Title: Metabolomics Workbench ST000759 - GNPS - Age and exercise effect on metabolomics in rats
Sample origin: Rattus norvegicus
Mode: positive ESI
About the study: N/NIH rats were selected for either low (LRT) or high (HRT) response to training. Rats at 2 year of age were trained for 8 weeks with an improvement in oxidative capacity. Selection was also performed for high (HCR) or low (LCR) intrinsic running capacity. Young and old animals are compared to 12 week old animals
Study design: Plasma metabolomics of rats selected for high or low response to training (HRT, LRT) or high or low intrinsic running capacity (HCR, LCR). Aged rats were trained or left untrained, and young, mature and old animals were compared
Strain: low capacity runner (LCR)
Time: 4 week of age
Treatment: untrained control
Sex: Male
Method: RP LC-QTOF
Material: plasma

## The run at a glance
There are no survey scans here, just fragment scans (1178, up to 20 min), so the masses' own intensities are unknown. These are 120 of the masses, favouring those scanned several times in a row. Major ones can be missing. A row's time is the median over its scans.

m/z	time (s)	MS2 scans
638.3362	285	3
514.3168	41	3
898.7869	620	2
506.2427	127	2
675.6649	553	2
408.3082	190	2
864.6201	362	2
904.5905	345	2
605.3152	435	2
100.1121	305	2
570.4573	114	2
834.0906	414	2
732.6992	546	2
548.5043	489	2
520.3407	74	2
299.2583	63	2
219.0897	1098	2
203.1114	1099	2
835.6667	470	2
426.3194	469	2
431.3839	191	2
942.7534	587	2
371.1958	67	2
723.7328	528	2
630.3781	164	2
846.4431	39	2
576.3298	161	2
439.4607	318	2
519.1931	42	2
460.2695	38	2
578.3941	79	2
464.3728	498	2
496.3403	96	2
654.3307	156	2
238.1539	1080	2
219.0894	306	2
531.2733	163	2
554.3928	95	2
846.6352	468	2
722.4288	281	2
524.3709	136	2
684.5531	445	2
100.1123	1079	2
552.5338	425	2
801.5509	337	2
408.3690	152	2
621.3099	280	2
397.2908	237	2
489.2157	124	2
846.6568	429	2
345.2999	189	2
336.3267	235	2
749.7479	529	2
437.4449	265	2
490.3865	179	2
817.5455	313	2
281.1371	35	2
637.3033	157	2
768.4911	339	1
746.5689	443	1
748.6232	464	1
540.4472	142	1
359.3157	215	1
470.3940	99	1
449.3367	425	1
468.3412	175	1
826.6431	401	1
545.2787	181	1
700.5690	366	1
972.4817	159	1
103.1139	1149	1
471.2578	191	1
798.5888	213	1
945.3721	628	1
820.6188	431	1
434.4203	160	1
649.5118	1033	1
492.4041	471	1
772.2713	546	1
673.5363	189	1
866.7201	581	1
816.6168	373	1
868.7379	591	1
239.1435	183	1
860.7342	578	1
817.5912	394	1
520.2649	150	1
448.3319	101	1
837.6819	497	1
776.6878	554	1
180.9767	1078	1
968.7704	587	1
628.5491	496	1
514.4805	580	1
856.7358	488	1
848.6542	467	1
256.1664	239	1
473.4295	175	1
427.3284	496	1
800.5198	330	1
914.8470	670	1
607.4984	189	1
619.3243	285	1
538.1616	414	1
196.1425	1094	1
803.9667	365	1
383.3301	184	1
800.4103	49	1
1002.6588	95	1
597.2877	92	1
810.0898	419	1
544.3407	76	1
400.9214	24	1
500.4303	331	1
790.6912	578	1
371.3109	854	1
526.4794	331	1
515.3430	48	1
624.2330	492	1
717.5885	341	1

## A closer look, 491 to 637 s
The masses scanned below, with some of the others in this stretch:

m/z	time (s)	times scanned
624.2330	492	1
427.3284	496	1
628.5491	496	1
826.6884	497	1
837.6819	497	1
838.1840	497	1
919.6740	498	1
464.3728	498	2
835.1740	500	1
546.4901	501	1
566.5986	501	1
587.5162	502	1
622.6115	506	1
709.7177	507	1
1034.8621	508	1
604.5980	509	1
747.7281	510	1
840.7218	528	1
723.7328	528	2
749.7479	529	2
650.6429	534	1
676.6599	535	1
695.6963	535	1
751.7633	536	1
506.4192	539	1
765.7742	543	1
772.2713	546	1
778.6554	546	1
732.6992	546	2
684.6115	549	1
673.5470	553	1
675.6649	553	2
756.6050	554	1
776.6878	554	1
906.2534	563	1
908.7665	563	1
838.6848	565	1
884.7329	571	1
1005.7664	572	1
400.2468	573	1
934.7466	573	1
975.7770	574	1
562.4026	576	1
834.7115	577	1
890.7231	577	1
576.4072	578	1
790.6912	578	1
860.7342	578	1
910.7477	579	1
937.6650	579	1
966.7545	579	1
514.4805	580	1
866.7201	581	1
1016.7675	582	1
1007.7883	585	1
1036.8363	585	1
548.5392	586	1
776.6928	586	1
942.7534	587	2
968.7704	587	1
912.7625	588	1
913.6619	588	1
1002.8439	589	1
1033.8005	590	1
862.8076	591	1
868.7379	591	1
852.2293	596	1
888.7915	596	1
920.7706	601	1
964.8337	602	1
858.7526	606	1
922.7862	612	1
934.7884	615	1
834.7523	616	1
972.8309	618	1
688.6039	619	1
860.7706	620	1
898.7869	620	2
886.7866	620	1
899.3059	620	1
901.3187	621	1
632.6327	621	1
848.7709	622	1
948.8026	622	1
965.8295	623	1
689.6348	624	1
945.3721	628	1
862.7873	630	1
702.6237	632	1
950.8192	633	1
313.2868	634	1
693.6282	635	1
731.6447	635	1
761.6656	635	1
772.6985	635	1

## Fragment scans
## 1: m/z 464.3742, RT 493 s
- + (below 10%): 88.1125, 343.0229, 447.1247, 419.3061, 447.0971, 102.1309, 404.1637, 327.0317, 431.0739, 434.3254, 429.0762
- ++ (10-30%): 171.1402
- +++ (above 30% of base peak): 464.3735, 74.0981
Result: Best ion formula, uncertain: C28H50NO4+. This scan alone may not settle the call.

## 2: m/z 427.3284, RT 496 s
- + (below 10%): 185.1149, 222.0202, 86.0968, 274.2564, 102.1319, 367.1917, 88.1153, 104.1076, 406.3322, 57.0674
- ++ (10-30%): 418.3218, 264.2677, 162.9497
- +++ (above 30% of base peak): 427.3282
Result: By mass alone: 104.1076 C5H14NO+, 86.0968 C5H12N+.

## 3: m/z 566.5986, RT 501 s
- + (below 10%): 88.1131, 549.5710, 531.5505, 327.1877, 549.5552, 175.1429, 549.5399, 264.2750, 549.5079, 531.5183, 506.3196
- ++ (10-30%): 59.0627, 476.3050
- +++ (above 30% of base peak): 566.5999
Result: Precursor loses NH3 to 549.5710. By mass alone: 88.1131 C5H14N+.

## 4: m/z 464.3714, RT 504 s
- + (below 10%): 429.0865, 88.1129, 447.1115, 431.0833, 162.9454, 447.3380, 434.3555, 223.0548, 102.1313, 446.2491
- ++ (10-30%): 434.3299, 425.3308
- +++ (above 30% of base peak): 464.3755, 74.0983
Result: Best ion formula, uncertain: C28H50NO4+. This scan alone may not settle the call.

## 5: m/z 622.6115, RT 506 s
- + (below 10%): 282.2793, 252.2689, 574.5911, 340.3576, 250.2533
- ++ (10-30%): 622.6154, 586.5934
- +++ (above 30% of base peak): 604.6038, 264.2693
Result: Fragments are those of a ceramide. Mass fits Cer 18:1;O2/22:0, C40H79NO3, as [M+H]+.
Fragment ions:
- 252.2689 = C17H34N+
- 264.2693 = C18H34N+
- 282.2793 = C18H36NO+
- 586.5934 = C40H76NO+ (2 H2O lost)
- 604.6038 = C40H78NO2+ (H2O lost)
- 622.6154 = precursor

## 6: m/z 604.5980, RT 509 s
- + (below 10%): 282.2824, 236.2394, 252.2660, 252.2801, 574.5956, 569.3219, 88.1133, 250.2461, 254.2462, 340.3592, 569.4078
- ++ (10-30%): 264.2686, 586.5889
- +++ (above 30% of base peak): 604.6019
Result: Comes out with scan 5, and the two masses fit one molecule, C40H79NO3, as [M+H]+ there and [M+H-H2O]+ here. That would make the ion C40H78NO2+.
Fragment ions:
- 236.2394 = C16H30N+
- 264.2686 = C18H34N+
- 586.5889 = C40H76NO+ (H2O lost)
- 604.6019 = precursor

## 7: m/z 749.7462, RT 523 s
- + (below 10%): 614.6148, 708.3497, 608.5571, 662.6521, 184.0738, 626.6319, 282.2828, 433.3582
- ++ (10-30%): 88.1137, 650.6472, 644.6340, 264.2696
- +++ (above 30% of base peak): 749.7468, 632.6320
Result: Tentatively the lipid Cer 48:2;O2 (C48H93NO3, [M+NH4]+). This scan alone may not settle the call. (p = 0.58).
Fragment ions:
- 264.2696 = C18H34N+
- 632.6320 = C42H82NO2+ (C6H15NO lost)
- 650.6472 = C42H84NO3+ (C6H13N lost)
- 749.7468 = precursor

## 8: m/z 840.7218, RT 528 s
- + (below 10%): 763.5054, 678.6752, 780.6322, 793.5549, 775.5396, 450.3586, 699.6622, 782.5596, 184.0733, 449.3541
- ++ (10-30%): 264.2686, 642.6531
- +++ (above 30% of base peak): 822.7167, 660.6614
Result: Likely formula C50H97NO8 ([M+H]+, ion C50H98NO8+). (p = 0.97). Likely class: Sphingolipids.
Fragment ions:
- 264.2686 = C18H34N+
- 450.3586 = C27H48NO4+
- 642.6531 = C44H84NO+ (C6H14O7 lost)
- 660.6614 = C44H86NO2+ (C6H12O6 lost)
- 678.6752 = C44H88NO3+ (C6H10O5 lost)
- 699.6622 = C47H87O3+
- 822.7167 = C50H96NO7+ (H2O lost)

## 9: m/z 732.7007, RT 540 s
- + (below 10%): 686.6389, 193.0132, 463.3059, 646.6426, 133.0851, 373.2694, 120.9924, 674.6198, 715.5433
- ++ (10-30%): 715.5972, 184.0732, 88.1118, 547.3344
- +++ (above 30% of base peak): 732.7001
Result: By mass alone: 88.1118 C5H14N+.

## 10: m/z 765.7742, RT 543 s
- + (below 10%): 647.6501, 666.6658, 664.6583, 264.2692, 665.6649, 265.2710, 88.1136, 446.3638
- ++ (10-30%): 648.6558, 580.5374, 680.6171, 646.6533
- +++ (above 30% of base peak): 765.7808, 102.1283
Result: By mass alone: 102.1283 C6H16N+, 88.1136 C5H14N+.

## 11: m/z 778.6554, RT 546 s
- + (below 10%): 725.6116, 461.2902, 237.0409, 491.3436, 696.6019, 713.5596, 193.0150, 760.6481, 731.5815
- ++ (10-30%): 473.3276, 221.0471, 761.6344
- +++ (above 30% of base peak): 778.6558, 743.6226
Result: Precursor loses NH3 to 761.6344, H2O + NH3 to 743.6226.

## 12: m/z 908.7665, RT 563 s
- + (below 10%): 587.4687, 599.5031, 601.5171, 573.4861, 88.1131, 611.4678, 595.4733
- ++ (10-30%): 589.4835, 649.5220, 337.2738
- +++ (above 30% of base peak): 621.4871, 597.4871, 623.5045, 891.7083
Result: Reads as siloxane background ion. This scan alone may not settle the call. (p = 0.93)

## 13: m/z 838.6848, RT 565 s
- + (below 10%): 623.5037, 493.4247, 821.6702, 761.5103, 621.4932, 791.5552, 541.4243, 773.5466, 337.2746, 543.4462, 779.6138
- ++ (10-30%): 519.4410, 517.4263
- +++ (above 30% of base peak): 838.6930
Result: Best ion formula, uncertain: C53H92NO6+. This spectrum alone may not be enough to confirm it. (p = 0.65).
Fragment ions:
- 337.2746 = C21H37O3+
- 493.4247 = C31H57O4+
- 517.4263 = C33H57O4+
- 519.4410 = C33H59O4+
- 541.4243 = C35H57O4+
- 543.4462 = C35H59O4+
- 621.4932 = C41H65O4+
- 623.5037 = C41H67O4+
- 779.6138 = C50H83O6+ (C3H9N lost)
- 821.6702 = C53H89O6+ (NH3 lost)
- 838.6930 = precursor

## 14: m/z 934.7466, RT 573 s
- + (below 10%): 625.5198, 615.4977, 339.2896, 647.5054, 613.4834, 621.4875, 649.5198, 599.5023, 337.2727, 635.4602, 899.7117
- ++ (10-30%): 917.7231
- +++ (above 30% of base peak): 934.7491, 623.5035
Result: Likely formula C59H96O7 ([M+NH4]+, ion C59H100NO7+). (p = 0.89). Likely class: Glycerolipids.
Fragment ions:
- 339.2896 = C21H39O3+
- 613.4834 = C39H65O5+
- 615.4977 = C39H67O5+
- 621.4875 = C41H65O4+
- 623.5035 = C41H67O4+
- 625.5198 = C41H69O4+
- 647.5054 = C43H67O4+
- 649.5198 = C43H69O4+
- 917.7231 = C59H97O7+ (NH3 lost)
- 934.7491 = precursor

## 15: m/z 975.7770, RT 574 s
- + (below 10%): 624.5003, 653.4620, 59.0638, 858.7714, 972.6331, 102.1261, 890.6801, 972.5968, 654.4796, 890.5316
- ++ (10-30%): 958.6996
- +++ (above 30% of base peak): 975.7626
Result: Best ion formula, uncertain: C61H103N2O7+. This ion alone may not settle the call.

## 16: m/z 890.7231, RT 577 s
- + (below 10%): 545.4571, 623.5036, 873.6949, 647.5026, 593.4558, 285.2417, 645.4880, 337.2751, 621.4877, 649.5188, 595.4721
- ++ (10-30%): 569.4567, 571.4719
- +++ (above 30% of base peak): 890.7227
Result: Lipid: TG 54:9 (C57H92O6, [M+NH4]+). Only the total of carbons and double bonds is known.
Fragment ions:
- 285.2417 = C17H33O3+
- 337.2751 = C21H37O3+
- 545.4571 = C35H61O4+
- 569.4567 = C37H61O4+
- 571.4719 = C37H63O4+
- 593.4558 = C39H61O4+
- 595.4721 = C39H63O4+
- 621.4877 = C41H65O4+
- 623.5036 = C41H67O4+
- 645.4880 = C43H65O4+
- 647.5026 = C43H67O4+
- 649.5188 = C43H69O4+
- 873.6949 = C57H93O6+ (NH3 lost)
- 890.7227 = precursor

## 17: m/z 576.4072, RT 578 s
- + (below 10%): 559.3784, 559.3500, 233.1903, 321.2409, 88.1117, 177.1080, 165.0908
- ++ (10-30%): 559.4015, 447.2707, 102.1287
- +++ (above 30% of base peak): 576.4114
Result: By mass alone: 102.1287 C6H16N+, 88.1117 C5H14N+.

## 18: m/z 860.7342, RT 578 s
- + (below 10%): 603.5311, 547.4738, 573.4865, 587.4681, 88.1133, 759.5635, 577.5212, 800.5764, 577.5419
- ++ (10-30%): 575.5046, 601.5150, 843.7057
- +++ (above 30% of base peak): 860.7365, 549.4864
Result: Best ion formula, uncertain: C53H98NO7+.
Fragment ions:
- 547.4738 = C35H63O4+
- 549.4864 = C35H65O4+
- 573.4865 = C37H65O4+
- 575.5046 = C37H67O4+
- 577.5212 = C37H69O4+
- 587.4681 = C37H63O5+
- 603.5311 = C39H71O4+
- 843.7057 = C53H95O7+ (NH3 lost)
- 860.7365 = precursor

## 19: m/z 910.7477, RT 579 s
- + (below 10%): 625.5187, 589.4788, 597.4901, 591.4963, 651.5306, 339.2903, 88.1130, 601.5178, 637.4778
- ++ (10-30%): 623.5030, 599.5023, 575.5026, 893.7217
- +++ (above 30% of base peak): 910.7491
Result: Likely formula C57H96O7 ([M+NH4]+, ion C57H100NO7+). (p = 0.91). Likely class: Glycerolipids.
Fragment ions:
- 339.2903 = C21H39O3+
- 575.5026 = C37H67O4+
- 591.4963 = C37H67O5+
- 597.4901 = C39H65O4+
- 599.5023 = C39H67O4+
- 601.5178 = C39H69O4+
- 623.5030 = C41H67O4+
- 625.5187 = C41H69O4+
- 893.7217 = C57H97O7+ (NH3 lost)
- 910.7491 = precursor

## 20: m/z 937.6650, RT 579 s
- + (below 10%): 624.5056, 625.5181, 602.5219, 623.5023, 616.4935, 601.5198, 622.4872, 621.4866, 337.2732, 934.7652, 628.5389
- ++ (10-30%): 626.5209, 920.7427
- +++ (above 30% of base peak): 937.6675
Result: Best ion formula, uncertain: C59H94KO6+.
Fragment ions:
- 337.2732 = C21H37O3+
- 601.5198 = C39H69O4+
- 937.6675 = precursor

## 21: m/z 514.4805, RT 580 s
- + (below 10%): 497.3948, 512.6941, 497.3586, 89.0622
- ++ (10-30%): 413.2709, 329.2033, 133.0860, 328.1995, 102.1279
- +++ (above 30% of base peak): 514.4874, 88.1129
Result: By mass alone: 102.1279 C6H16N+, 88.1129 C5H14N+.

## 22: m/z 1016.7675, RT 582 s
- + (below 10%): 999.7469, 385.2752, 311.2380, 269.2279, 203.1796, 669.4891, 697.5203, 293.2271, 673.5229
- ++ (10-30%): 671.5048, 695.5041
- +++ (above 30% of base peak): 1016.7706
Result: Likely formula C67H98O6 ([M+NH4]+, ion C67H102NO6+). (p = 0.99). Likely class: Glycerolipids.
Fragment ions:
- 385.2752 = C25H37O3+
- 671.5048 = C45H67O4+
- 695.5041 = C47H67O4+
- 999.7469 = C67H99O6+ (NH3 lost)
- 1016.7706 = precursor

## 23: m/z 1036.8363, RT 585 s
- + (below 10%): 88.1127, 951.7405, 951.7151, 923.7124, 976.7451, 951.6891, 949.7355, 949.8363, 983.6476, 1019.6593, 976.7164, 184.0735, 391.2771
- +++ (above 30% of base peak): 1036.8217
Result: By mass alone: 88.1127 C5H14N+.

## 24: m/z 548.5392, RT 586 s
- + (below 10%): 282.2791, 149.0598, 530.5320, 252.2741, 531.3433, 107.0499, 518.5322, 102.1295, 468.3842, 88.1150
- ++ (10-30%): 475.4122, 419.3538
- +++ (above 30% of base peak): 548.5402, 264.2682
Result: The fragments point to ceramide: Cer 18:1;O2/18:0, C36H71NO3, [M+H-H2O]+. Double-bond positions are not determined.
Fragment ions:
- 107.0499 = C7H7O+
- 264.2682 = C18H34N+
- 282.2791 = C18H36NO+
- 518.5322 = C35H68NO+ (CH2O lost)
- 530.5320 = C36H68NO+ (H2O lost)
- 548.5402 = precursor

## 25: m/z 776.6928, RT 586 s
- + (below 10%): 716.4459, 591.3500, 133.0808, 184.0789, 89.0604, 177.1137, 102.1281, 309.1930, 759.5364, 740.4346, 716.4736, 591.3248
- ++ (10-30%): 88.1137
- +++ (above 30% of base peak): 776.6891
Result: By mass alone: 102.1281 C6H16N+, 89.0604 C4H9O2+.

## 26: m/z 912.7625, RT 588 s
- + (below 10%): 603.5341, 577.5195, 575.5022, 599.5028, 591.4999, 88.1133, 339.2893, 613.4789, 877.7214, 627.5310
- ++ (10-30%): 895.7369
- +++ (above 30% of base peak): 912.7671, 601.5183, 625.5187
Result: Best ion formula, uncertain: C57H102NO7+.
Fragment ions:
- 339.2893 = C21H39O3+
- 575.5022 = C37H67O4+
- 577.5195 = C37H69O4+
- 591.4999 = C37H67O5+
- 599.5028 = C39H67O4+
- 601.5183 = C39H69O4+
- 603.5341 = C39H71O4+
- 625.5187 = C41H69O4+
- 895.7369 = C57H99O7+ (NH3 lost)
- 912.7671 = precursor

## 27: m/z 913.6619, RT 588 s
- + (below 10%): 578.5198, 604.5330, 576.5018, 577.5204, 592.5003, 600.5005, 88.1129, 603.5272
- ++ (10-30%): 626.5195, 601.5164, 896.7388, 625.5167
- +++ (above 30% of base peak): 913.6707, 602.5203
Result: Best ion formula, uncertain: C57H94KO6+.
Fragment ions:
- 577.5204 = C37H69O4+
- 603.5272 = C41H72K+
- 913.6707 = precursor

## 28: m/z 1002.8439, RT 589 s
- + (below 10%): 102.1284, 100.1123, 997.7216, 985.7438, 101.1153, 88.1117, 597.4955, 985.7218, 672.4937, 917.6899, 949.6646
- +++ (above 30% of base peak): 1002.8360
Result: By mass alone: 102.1284 C6H16N+, 100.1123 C6H14N+, 88.1117 C5H14N+.

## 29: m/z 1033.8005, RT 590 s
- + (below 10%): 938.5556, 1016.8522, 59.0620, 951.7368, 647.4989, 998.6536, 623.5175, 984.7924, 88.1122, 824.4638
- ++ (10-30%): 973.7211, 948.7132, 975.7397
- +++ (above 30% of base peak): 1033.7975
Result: Best ion formula, uncertain: C67H105N2O6+. This ion alone may not settle the call. (p = 0.87).
Fragment ions:
- 948.7132 = C62H94NO6+ (C5H11N lost)
- 951.7368 = C65H95N2O3+
- 975.7397 = C65H99O6+ (C2H6N2 lost)
- 1033.7975 = precursor

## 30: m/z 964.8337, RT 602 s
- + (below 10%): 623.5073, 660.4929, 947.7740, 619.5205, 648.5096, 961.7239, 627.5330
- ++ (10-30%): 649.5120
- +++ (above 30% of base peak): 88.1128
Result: Composition C62H110NO6+; not identified further. (p = 0.93). Likely class: Glycerolipids.
Fragment ions:
- 623.5073 = C41H67O4+
- 627.5330 = C41H71O4+

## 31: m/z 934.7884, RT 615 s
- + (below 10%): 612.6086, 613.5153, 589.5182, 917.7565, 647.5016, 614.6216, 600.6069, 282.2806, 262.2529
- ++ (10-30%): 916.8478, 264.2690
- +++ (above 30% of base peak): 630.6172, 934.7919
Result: Best ion formula, uncertain: C60H104NO6+. (p = 0.89).
Fragment ions:
- 264.2690 = C18H34N+
- 589.5182 = C38H69O4+
- 612.6086 = C42H78NO+
- 613.5153 = C40H69O4+
- 630.6172 = C42H80NO2+
- 934.7919 = precursor

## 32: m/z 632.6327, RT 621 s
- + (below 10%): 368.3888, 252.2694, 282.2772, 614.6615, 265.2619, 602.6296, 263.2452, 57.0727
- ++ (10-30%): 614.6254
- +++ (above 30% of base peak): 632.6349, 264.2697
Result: ceramide; Cer 18:1;O2/24:0; C42H83NO3; [M+H-H2O]+.
Fragment ions:
- 252.2694 = C17H34N+
- 264.2697 = C18H34N+
- 368.3888 = C24H50NO+
- 614.6254 = C42H80NO+ (H2O lost)
- 632.6349 = precursor

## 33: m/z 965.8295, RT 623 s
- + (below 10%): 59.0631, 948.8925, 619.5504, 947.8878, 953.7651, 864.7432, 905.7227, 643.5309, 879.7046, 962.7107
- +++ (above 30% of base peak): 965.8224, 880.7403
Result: Best ion formula, uncertain: C61H109N2O6+. This ion alone may not settle the call. (p = 0.86).
Fragment ions:
- 880.7403 = C56H98NO6+ (C5H11N lost)
- 965.8224 = precursor

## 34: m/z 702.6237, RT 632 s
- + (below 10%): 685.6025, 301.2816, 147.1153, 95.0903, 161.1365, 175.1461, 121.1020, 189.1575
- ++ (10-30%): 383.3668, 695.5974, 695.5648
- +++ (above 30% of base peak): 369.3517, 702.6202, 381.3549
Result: Likely SE 28:1/20:5, CCC=CCC=CCC=CCC=CCC=CCCCC(=O)OC1CCC2(C)C(=CCC3C2CCC2(C)C(C(C)CCC(C)C(C)C)CCC32)C1 or a close isomer (C48H76O2, [M+NH4]+). This scan alone may not settle the call. (p = 0.74).
Fragment ions:
- 369.3517 = C27H45+
- 381.3549 = C28H45+
- 383.3668 = C28H47+
- 702.6202 = precursor
Chance of each structure for C48H76O2 [M+NH4]+:
- 40% SE 28:1/20:5, CCC=CCC=CCC=CCC=CCC=CCCCC(=O)OC1CCC2(C)C(=CCC3C2CCC2(C)C(C(C)CCC(C)C(C)C)CCC32)C1
- 60% not listed

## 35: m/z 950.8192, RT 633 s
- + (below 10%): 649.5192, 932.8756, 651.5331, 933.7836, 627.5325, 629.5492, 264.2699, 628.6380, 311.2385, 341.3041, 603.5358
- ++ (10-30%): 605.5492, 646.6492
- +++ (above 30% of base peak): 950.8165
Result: Composition C61H108NO6+; not identified further. (p = 0.99). Likely class: Glycerolipids.
Fragment ions:
- 264.2699 = C18H34N+
- 311.2385 = C22H31O+
- 341.3041 = C21H41O3+
- 605.5492 = C39H73O4+
- 627.5325 = C41H71O4+
- 628.6380 = C43H82NO+
- 629.5492 = C41H73O4+
- 646.6492 = C43H84NO2+
- 649.5192 = C43H69O4+
- 651.5331 = C43H71O4+
- 950.8165 = precursor

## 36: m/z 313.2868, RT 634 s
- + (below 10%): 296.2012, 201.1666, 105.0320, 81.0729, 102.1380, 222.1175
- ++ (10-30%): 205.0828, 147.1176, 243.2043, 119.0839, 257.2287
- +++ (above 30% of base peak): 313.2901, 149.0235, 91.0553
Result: By mass alone: 91.0553 C7H7+. Possible markers: 91.0553 (benzyl or tropylium).

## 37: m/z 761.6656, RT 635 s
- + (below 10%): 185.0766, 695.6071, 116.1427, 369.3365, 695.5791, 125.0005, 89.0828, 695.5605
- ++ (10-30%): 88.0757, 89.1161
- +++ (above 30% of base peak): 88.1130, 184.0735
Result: By mass alone: 88.1130 C5H14N+, 88.0757 C4H10NO+.

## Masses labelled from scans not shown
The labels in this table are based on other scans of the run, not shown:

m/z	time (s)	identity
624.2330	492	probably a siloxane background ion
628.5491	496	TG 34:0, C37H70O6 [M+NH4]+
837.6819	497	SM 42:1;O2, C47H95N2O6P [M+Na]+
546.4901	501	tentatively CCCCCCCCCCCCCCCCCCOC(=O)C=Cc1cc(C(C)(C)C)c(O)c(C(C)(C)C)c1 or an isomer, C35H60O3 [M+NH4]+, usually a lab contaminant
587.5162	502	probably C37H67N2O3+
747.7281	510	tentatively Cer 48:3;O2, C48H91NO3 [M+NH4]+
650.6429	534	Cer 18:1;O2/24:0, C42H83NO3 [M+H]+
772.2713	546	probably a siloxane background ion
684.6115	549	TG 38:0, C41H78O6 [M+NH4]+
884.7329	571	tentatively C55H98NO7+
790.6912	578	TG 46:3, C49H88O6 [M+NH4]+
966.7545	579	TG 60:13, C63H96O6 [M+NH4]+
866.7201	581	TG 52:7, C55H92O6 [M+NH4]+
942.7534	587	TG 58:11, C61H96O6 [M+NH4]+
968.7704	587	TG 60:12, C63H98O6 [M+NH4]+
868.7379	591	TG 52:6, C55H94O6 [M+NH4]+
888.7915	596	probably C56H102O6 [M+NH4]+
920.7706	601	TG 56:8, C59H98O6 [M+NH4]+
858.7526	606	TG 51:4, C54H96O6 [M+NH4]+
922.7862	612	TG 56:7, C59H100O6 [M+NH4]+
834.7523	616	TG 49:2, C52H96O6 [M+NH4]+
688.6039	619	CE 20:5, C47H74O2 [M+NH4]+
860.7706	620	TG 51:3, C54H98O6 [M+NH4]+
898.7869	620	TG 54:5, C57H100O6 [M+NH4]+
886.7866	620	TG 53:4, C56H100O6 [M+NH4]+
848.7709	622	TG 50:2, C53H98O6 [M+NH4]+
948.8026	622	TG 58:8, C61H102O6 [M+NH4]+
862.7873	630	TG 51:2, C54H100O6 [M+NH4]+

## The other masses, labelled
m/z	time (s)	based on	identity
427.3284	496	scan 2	unknown
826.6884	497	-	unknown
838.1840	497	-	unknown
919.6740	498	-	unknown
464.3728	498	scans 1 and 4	tentatively C28H50NO4+
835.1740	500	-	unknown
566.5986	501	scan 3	unknown
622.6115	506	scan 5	Cer 18:1;O2/22:0, C40H79NO3 [M+H]+
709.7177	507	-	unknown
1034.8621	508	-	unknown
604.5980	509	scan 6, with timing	probably [M+H-H2O]+ of the molecule that gives 622.6115 (Cer 18:1;O2/22:0)
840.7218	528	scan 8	probably C50H97NO8 [M+H]+
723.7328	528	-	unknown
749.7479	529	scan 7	tentatively Cer 48:2;O2, C48H93NO3 [M+NH4]+
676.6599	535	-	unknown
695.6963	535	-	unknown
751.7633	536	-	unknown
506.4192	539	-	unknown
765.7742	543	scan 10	unknown
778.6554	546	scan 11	unknown
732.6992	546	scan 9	unknown
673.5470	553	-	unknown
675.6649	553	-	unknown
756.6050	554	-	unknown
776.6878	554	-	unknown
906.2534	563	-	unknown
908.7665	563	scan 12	probably a siloxane background ion
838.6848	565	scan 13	tentatively C53H92NO6+
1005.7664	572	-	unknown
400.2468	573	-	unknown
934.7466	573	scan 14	probably C59H96O7 [M+NH4]+
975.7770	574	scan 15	tentatively C61H103N2O7+
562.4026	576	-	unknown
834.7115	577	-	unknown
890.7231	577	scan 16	TG 54:9, C57H92O6 [M+NH4]+
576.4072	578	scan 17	unknown
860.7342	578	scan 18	tentatively C53H98NO7+
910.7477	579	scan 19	probably C57H96O7 [M+NH4]+
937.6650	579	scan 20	tentatively C59H94KO6+
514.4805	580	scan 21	unknown
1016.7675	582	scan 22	probably C67H98O6 [M+NH4]+
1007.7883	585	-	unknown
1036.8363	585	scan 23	unknown
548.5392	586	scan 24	Cer 18:1;O2/18:0, C36H71NO3 [M+H-H2O]+
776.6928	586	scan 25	unknown
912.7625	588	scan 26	tentatively C57H102NO7+
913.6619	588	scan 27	tentatively C57H94KO6+
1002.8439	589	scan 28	unknown
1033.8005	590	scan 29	tentatively C67H105N2O6+
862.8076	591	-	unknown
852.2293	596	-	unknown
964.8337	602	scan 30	C62H110NO6+
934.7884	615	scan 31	tentatively C60H104NO6+
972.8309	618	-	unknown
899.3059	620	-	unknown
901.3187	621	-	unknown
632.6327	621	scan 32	Cer 18:1;O2/24:0, C42H83NO3 [M+H-H2O]+
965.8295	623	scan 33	tentatively C61H109N2O6+
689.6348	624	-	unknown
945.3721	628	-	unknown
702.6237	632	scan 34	likely SE 28:1/20:5 or an isomer, C48H76O2 [M+NH4]+
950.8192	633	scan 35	C61H108NO6+
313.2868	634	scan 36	unknown
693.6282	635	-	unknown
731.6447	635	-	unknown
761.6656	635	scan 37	unknown
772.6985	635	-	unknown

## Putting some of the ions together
- At 506 s, 2 masses probably come from one molecule, Cer 18:1;O2/22:0 (C40H79NO3): 622.6115 [M+H]+ and 604.5980 [M+H-H2O]+.